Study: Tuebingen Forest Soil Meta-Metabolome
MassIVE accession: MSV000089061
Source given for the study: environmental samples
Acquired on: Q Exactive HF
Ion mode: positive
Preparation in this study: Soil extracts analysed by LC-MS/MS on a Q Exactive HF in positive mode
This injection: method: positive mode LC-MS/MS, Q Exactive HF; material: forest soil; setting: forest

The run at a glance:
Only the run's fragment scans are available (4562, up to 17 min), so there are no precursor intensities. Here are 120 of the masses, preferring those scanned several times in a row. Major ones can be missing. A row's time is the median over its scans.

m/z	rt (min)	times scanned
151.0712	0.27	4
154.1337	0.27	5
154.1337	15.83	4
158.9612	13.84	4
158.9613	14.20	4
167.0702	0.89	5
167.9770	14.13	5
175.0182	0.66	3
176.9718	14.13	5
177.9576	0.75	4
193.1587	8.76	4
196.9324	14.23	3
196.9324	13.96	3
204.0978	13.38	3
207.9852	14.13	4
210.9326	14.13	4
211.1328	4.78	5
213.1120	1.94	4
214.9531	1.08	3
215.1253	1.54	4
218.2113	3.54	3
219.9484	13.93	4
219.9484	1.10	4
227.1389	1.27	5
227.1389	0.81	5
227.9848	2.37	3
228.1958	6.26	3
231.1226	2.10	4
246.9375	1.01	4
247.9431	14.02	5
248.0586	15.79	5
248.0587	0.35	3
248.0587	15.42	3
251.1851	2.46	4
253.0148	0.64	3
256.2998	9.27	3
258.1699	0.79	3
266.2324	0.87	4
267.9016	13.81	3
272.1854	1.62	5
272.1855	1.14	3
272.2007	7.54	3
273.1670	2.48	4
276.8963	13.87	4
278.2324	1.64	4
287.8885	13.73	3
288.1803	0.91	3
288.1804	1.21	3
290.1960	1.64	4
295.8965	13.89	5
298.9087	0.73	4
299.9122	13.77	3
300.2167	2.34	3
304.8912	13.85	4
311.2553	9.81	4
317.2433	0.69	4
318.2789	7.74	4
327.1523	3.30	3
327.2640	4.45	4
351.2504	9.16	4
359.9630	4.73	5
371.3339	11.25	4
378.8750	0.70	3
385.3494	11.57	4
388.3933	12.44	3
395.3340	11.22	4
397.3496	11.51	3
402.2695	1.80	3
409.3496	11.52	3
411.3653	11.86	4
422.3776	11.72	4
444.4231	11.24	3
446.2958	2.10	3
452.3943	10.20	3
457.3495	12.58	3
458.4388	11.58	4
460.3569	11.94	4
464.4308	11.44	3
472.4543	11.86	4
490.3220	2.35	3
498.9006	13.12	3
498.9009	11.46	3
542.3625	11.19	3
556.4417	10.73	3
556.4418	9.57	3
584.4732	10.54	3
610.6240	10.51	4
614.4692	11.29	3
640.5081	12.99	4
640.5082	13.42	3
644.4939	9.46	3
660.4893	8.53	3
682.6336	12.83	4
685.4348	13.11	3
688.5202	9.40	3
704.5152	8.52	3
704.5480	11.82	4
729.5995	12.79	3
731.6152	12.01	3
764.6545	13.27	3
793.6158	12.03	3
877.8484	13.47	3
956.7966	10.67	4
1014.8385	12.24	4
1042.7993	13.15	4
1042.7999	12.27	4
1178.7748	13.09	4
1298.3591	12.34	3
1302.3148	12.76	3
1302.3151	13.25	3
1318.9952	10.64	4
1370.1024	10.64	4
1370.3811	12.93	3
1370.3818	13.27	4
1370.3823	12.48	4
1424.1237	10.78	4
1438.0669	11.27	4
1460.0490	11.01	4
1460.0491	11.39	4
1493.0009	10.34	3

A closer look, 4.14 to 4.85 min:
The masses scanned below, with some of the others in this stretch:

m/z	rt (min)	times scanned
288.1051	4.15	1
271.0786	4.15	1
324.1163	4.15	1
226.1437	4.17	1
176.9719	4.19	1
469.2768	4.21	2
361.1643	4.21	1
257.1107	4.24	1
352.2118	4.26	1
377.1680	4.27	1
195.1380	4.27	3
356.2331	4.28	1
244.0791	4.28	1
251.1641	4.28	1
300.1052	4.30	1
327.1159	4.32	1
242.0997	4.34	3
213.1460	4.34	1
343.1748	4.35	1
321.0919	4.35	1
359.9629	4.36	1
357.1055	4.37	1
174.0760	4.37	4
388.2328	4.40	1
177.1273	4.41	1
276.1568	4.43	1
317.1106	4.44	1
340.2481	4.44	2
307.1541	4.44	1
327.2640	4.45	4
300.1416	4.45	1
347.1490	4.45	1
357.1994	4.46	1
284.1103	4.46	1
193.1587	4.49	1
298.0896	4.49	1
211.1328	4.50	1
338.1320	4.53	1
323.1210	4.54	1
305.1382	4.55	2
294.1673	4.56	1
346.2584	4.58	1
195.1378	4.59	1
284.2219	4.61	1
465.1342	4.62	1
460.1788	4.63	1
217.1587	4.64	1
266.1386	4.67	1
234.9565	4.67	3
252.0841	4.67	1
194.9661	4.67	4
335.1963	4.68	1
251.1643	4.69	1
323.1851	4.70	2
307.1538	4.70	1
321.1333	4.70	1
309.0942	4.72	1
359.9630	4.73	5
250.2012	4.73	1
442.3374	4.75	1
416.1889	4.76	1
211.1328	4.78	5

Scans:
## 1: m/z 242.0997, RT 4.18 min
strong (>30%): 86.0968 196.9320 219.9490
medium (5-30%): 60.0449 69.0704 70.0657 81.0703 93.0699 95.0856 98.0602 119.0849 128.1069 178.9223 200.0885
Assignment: Tentative composition C9H17NNaO5+. This spectrum alone may not be enough to confirm it. Estimated probability 0.61.
Assigned peaks:
- 128.1069 = C7H14NO+
- 98.0602 = C5H8NO+
- 95.0856 = C7H11+
- 93.0699 = C7H9+
- 86.0968 = C5H12N+
- 81.0703 = C6H9+
- 70.0657 = C4H8N+
- 69.0704 = C5H9+
- 60.0449 = C2H6NO+

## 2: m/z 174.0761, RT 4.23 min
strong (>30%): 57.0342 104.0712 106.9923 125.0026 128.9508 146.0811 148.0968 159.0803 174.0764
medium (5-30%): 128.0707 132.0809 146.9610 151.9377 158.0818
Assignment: Tentative composition C7H12NO4+.

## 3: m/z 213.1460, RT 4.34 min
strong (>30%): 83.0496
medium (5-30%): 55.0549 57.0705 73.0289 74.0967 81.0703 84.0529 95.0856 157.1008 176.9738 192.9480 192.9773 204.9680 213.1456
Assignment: Ion C10H22NaO3+, likely [M+Na]+ of C10H22O3; structure open. This ion alone may not settle the call. Estimated probability 0.92.
Assigned peaks:
- 213.1456 = C10H22NaO3+ precursor
- 95.0856 = C7H11+
- 83.0496 = C5H7O+
- 81.0703 = C6H9+
- 73.0289 = C3H5O2+
- 57.0705 = C4H9+
- 55.0549 = C4H7+

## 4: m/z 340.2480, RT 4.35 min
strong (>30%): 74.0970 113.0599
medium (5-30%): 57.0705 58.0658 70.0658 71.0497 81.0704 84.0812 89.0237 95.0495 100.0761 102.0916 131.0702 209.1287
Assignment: Ion formula C19H34NO4+; adduct and structure open. Estimated probability 1.00.
Assigned peaks:
- 131.0702 = C6H11O3+
- 113.0599 = C6H9O2+
- 95.0495 = C6H7O+
- 89.0237 = C3H5O3+
- 81.0704 = C6H9+
- 71.0497 = C4H7O+
- 57.0705 = C4H9+

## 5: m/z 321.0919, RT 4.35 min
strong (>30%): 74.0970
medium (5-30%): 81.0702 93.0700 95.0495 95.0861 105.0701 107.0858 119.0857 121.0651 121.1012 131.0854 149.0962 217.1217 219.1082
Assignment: Low-mass fragments fit 149.0962 C10H13O+, 121.1012 C9H13+, 121.0651 C8H9O+, 119.0857 C9H11+, 107.0858 C8H11+, 105.0701 C8H9+, 95.0861 C7H11+, 95.0495 C6H7O+, 93.0700 C7H9+, 81.0702 C6H9+, 74.0970 C4H12N+.

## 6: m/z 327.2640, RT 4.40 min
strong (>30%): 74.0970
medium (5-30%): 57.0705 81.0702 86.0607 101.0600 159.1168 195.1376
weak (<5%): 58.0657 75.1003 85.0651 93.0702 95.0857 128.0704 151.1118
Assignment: Tentative composition C18H35N2O3+. This ion alone may not settle the call. Estimated probability 0.80.
Assigned peaks:
- 195.1376 = C12H19O2+
- 159.1168 = C12H15+
- 151.1118 = C10H15O+
- 101.0600 = C5H9O2+
- 86.0607 = C4H8NO+
- 85.0651 = C5H9O+
- 81.0702 = C6H9+
- 74.0970 = C4H12N+
- 57.0705 = C4H9+

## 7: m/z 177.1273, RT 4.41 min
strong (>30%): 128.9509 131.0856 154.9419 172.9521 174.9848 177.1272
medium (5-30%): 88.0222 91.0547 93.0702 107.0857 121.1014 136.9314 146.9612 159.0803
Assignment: Ion C12H17O+, likely [M+H]+ of C12H16O; structure open. Some main peaks are unassigned, so the spectrum may be mixed.

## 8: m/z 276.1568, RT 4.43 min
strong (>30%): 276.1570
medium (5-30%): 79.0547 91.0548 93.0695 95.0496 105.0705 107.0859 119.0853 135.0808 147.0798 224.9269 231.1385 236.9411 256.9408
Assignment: Low-mass fragments fit 135.0808 C9H11O+, 107.0859 C8H11+, 105.0705 C8H9+, 95.0496 C6H7O+, 91.0548 C7H7+, 79.0547 C6H7+. Commonly read as 91.0548 (benzyl or tropylium), though other structures fit.

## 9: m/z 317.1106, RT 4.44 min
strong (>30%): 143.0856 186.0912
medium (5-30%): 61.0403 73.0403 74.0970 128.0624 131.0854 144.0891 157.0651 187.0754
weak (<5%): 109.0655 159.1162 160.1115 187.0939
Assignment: Low-mass fragments fit 131.0854 C10H11+, 74.0970 C4H12N+, 73.0403 C2H5N2O+.

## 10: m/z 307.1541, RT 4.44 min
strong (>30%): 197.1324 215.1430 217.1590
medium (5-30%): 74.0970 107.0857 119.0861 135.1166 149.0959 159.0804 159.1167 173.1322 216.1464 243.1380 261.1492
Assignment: Ion C17H23O5+, likely [M+H]+ of C17H22O5; structure open. Estimated probability 0.92.
Assigned peaks:
- 261.1492 = C16H21O3+ loss of CH2O2
- 243.1380 = C16H19O2+ loss of CH2O2 + H2O
- 217.1590 = C15H21O+ loss of C2H2O4
- 215.1430 = C15H19O+ loss of C2H4O4
- 197.1324 = C15H17+
- 173.1322 = C13H17+
- 159.1167 = C12H15+
- 159.0804 = C11H11O+
- 149.0959 = C10H13O+
- 135.1166 = C10H15+
- 119.0861 = C9H11+
- 107.0857 = C8H11+
Chance of each structure for C17H22O5 [M+H]+:
- Tenulin, CC1CC2OC(=O)C3(C)C2C(OC3(C)O)C2(C)C(=O)C=CC12: 0.24
- CC1CCC23C4C(=O)OC2(C1)OC1OC(=O)C4C1(C)C3(C)C: 0.08
- CC12C(=O)OC3CC4C(=O)CCCC4C4(CCC1(O)OC4)C32: 0.05
- other: 0.63

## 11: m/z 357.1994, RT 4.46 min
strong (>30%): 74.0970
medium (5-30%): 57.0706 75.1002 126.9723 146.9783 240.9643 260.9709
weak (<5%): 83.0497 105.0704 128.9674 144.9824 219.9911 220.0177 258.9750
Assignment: Low-mass fragments fit 74.0970 C4H12N+. Ranked ion formulas (unconfirmed): C21H29N2OS+, score 0.09.

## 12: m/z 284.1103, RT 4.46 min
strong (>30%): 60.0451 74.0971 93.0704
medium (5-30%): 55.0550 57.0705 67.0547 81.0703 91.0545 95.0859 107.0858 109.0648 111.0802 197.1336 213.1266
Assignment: Low-mass fragments fit 109.0648 C7H9O+, 107.0858 C8H11+, 95.0859 C7H11+, 93.0704 C7H9+, 91.0545 C7H7+, 81.0703 C6H9+, 74.0971 C4H12N+, 67.0547 C5H7+, 57.0705 C4H9+.

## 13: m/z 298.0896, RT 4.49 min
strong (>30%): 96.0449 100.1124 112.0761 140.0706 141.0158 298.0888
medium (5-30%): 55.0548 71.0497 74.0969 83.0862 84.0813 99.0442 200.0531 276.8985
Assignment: Low-mass fragments fit 140.0706 C7H10NO2+, 112.0761 C6H10NO+, 100.1124 C6H14N+, 99.0442 C5H7O2+, 96.0449 C5H6NO+, 84.0813 C5H10N+, 83.0862 C6H11+, 74.0969 C4H12N+, 71.0497 C4H7O+, 55.0548 C4H7+. Commonly read as 84.0813 (lysine or pipecolate immonium), though other structures fit. Ranked ion formulas (unconfirmed): C11H17NNaO7+, score 0.44.

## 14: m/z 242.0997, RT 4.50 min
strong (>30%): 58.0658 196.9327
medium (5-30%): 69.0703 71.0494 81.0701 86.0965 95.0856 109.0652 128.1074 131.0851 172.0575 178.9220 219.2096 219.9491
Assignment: Low-mass fragments fit 128.1074 C7H14NO+, 86.0965 C5H12N+, 81.0701 C6H9+, 71.0494 C4H7O+, 69.0703 C5H9+.

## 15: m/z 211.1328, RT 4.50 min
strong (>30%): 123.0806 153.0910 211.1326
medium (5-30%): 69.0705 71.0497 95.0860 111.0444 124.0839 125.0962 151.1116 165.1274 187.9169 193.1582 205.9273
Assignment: Ion formula C12H19O3+; adduct and structure open. Estimated probability 1.00.
Assigned peaks:
- 211.1326 = C12H19O3+ precursor
- 165.1274 = C11H17O+ loss of CH2O2
- 153.0910 = C9H13O2+ loss of C3H6O
- 151.1116 = C10H15O+ loss of C2H4O2
- 125.0962 = C8H13O+ loss of C4H6O2
- 123.0806 = C8H11O+ loss of C4H8O2
- 111.0444 = C6H7O2+
- 95.0860 = C7H11+
- 71.0497 = C4H7O+
- 69.0705 = C5H9+

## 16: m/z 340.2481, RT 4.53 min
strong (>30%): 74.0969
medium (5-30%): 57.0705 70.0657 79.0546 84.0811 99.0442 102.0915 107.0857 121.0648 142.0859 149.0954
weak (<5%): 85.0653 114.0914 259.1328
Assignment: Ion formula C19H34NO4+; adduct and structure open. Estimated probability 0.95.
Assigned peaks:
- 121.0648 = C8H9O+
- 107.0857 = C8H11+
- 99.0442 = C5H7O2+
- 85.0653 = C5H9O+
- 79.0546 = C6H7+
- 57.0705 = C4H9+

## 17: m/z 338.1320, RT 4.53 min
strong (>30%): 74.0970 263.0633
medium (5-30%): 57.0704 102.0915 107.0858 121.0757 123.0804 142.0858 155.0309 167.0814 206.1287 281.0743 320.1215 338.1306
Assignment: Mass differences fit H2O to 320.1215. Low-mass fragments fit 123.0804 C8H11O+, 107.0858 C8H11+, 102.0915 C5H12NO+, 74.0970 C4H12N+, 57.0704 C4H9+.

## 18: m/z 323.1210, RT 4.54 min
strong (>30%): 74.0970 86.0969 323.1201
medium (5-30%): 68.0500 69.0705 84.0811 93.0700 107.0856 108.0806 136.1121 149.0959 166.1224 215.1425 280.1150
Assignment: Ranked ion formulas (unconfirmed): C19H19N2OS+, score 0.53. If right, neutral C19H18N2OS, [M+H]+. If C19H19N2OS+: peaks explained: 149.0959 C10H13O+, 136.1121 C9H14N+, 108.0806 C7H10N+, 107.0856 C8H11+, 93.0700 C7H9+, 86.0969 C5H12N+, 84.0811 C5H10N+, 69.0705 C5H9+, 68.0500 C4H6N+.

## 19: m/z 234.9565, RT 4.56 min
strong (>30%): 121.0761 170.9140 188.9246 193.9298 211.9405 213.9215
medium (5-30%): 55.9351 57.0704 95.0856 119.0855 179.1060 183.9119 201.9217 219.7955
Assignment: Probably not a sample metabolite as such: iron adduct ion, FeC5H8N2O3Cl+. Estimated probability 0.69.

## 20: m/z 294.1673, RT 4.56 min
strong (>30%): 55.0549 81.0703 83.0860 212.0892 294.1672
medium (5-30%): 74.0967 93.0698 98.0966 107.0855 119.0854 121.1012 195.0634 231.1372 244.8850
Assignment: Low-mass fragments fit 121.1012 C9H13+, 107.0855 C8H11+, 98.0966 C6H12N+, 93.0698 C7H9+, 83.0860 C6H11+, 81.0703 C6H9+, 74.0967 C4H12N+, 55.0549 C4H7+.

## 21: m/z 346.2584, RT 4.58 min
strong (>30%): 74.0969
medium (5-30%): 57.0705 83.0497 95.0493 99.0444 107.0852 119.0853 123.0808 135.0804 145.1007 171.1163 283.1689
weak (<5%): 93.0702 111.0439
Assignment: Tentative composition C18H36NO5+. Estimated probability 0.63.
Assigned peaks:
- 145.1007 = C11H13+
- 135.0804 = C9H11O+
- 123.0808 = C8H11O+
- 119.0853 = C9H11+
- 111.0439 = C6H7O2+
- 107.0852 = C8H11+
- 99.0444 = C5H7O2+
- 95.0493 = C6H7O+
- 93.0702 = C7H9+
- 83.0497 = C5H7O+
- 74.0969 = C4H12N+
- 57.0705 = C4H9+

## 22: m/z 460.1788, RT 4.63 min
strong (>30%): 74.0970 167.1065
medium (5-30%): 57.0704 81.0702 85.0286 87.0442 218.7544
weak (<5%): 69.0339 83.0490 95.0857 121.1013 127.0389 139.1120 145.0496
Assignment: Low-mass fragments fit 87.0442 C4H7O2+, 85.0286 C4H5O2+, 81.0702 C6H9+, 74.0970 C4H12N+, 57.0704 C4H9+.

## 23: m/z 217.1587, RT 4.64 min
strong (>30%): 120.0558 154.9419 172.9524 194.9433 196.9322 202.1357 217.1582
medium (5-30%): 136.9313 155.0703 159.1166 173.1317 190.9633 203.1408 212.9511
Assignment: Ion formula C15H21O+; adduct and structure open. A better scan would help confirm this. Some main peaks are unassigned, so the spectrum may be mixed.

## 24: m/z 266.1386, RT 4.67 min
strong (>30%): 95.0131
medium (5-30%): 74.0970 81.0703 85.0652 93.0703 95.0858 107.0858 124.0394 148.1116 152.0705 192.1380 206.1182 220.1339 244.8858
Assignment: Ion formula C14H20NO4+; adduct and structure open. Estimated probability 0.98.
Assigned peaks:
- 220.1339 = C13H18NO2+ loss of CH2O2
- 206.1182 = C12H16NO2+ loss of C2H4O2
- 192.1380 = C12H18NO+ loss of C2H2O3
- 152.0705 = C8H10NO2+
- 148.1116 = C10H14N+
- 124.0394 = C6H6NO2+
- 107.0858 = C8H11+
- 95.0858 = C7H11+
- 95.0131 = C5H3O2+
- 93.0703 = C7H9+
- 85.0652 = C5H9O+
- 81.0703 = C6H9+
- 74.0970 = C4H12N+

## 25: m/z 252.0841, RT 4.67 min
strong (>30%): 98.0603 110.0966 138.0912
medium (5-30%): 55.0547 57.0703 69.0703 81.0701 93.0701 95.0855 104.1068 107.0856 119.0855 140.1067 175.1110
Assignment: Low-mass fragments fit 110.0966 C7H12N+, 98.0603 C5H8NO+, 95.0855 C7H11+, 93.0701 C7H9+, 81.0701 C6H9+, 69.0703 C5H9+, 57.0703 C4H9+, 55.0547 C4H7+.

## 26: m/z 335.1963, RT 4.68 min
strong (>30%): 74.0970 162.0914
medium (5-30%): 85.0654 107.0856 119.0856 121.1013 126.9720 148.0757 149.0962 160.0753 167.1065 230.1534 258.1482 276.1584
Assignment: Low-mass fragments fit 162.0914 C10H12NO+, 149.0962 C10H13O+, 148.0757 C9H10NO+, 121.1013 C9H13+, 119.0856 C9H11+, 107.0856 C8H11+, 85.0654 C5H9O+, 74.0970 C4H12N+. Ranked ion formulas (unconfirmed): C18H27N2O4+, score 0.40.

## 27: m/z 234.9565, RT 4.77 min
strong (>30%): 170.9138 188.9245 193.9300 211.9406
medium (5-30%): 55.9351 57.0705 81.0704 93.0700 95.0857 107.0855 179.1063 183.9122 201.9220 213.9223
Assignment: Probably not a sample metabolite as such: iron adduct ion, FeC5H8N2O3Cl+. Estimated probability 0.69.

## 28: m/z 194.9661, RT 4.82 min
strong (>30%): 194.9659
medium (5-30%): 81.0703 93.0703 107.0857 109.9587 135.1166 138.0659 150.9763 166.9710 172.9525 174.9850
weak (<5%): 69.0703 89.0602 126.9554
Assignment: Mass differences fit CO to 166.9710, CO2 to 150.9763.

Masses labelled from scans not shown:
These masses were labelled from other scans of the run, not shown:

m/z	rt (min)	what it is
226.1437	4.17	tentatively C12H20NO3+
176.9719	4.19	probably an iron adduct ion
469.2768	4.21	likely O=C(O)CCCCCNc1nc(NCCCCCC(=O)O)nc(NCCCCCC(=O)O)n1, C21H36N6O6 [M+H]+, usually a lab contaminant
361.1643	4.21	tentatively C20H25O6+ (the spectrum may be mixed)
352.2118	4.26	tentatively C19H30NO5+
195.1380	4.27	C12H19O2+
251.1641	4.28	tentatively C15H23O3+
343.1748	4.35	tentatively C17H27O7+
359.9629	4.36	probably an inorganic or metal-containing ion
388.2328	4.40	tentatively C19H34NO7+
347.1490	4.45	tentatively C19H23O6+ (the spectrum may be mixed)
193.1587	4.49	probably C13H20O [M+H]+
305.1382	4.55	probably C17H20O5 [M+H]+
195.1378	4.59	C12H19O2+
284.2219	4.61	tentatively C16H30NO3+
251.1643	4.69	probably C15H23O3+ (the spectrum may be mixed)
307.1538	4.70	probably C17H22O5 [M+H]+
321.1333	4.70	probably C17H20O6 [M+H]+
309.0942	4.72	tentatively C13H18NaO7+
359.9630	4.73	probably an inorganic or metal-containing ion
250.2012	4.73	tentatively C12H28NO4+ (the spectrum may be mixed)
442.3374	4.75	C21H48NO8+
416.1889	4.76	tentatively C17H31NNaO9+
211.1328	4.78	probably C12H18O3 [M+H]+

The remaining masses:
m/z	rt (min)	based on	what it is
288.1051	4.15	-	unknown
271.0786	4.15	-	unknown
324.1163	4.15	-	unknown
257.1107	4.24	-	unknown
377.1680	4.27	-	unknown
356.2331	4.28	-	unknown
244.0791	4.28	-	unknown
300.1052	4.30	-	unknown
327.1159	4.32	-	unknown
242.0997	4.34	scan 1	tentatively C9H17NNaO5+
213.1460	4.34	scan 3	probably C10H22O3 [M+Na]+
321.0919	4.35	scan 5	unknown
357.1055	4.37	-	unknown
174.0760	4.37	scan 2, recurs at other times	tentatively C7H12NO4+ (perhaps background, or a peak's tail)
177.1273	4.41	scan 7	probably C12H16O [M+H]+ (the spectrum may be mixed)
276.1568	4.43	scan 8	unknown
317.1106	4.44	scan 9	unknown
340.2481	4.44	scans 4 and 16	C19H34NO4+
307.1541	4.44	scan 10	probably C17H22O5 [M+H]+
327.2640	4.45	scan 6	tentatively C18H35N2O3+
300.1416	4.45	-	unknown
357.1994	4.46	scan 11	unknown
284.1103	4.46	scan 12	unknown
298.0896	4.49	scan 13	unknown
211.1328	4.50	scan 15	C12H19O3+
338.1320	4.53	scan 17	unknown
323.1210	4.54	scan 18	unknown
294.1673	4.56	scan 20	unknown
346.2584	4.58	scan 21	tentatively C18H36NO5+
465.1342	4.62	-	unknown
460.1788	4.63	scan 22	unknown
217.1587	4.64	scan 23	probably C15H21O+ (the spectrum may be mixed)
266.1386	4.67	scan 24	C14H20NO4+
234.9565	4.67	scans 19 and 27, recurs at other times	probably an iron adduct ion (perhaps background, or a peak's tail)
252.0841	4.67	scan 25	unknown
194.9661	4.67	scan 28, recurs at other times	unknown (perhaps background, or a peak's tail)
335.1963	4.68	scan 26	unknown
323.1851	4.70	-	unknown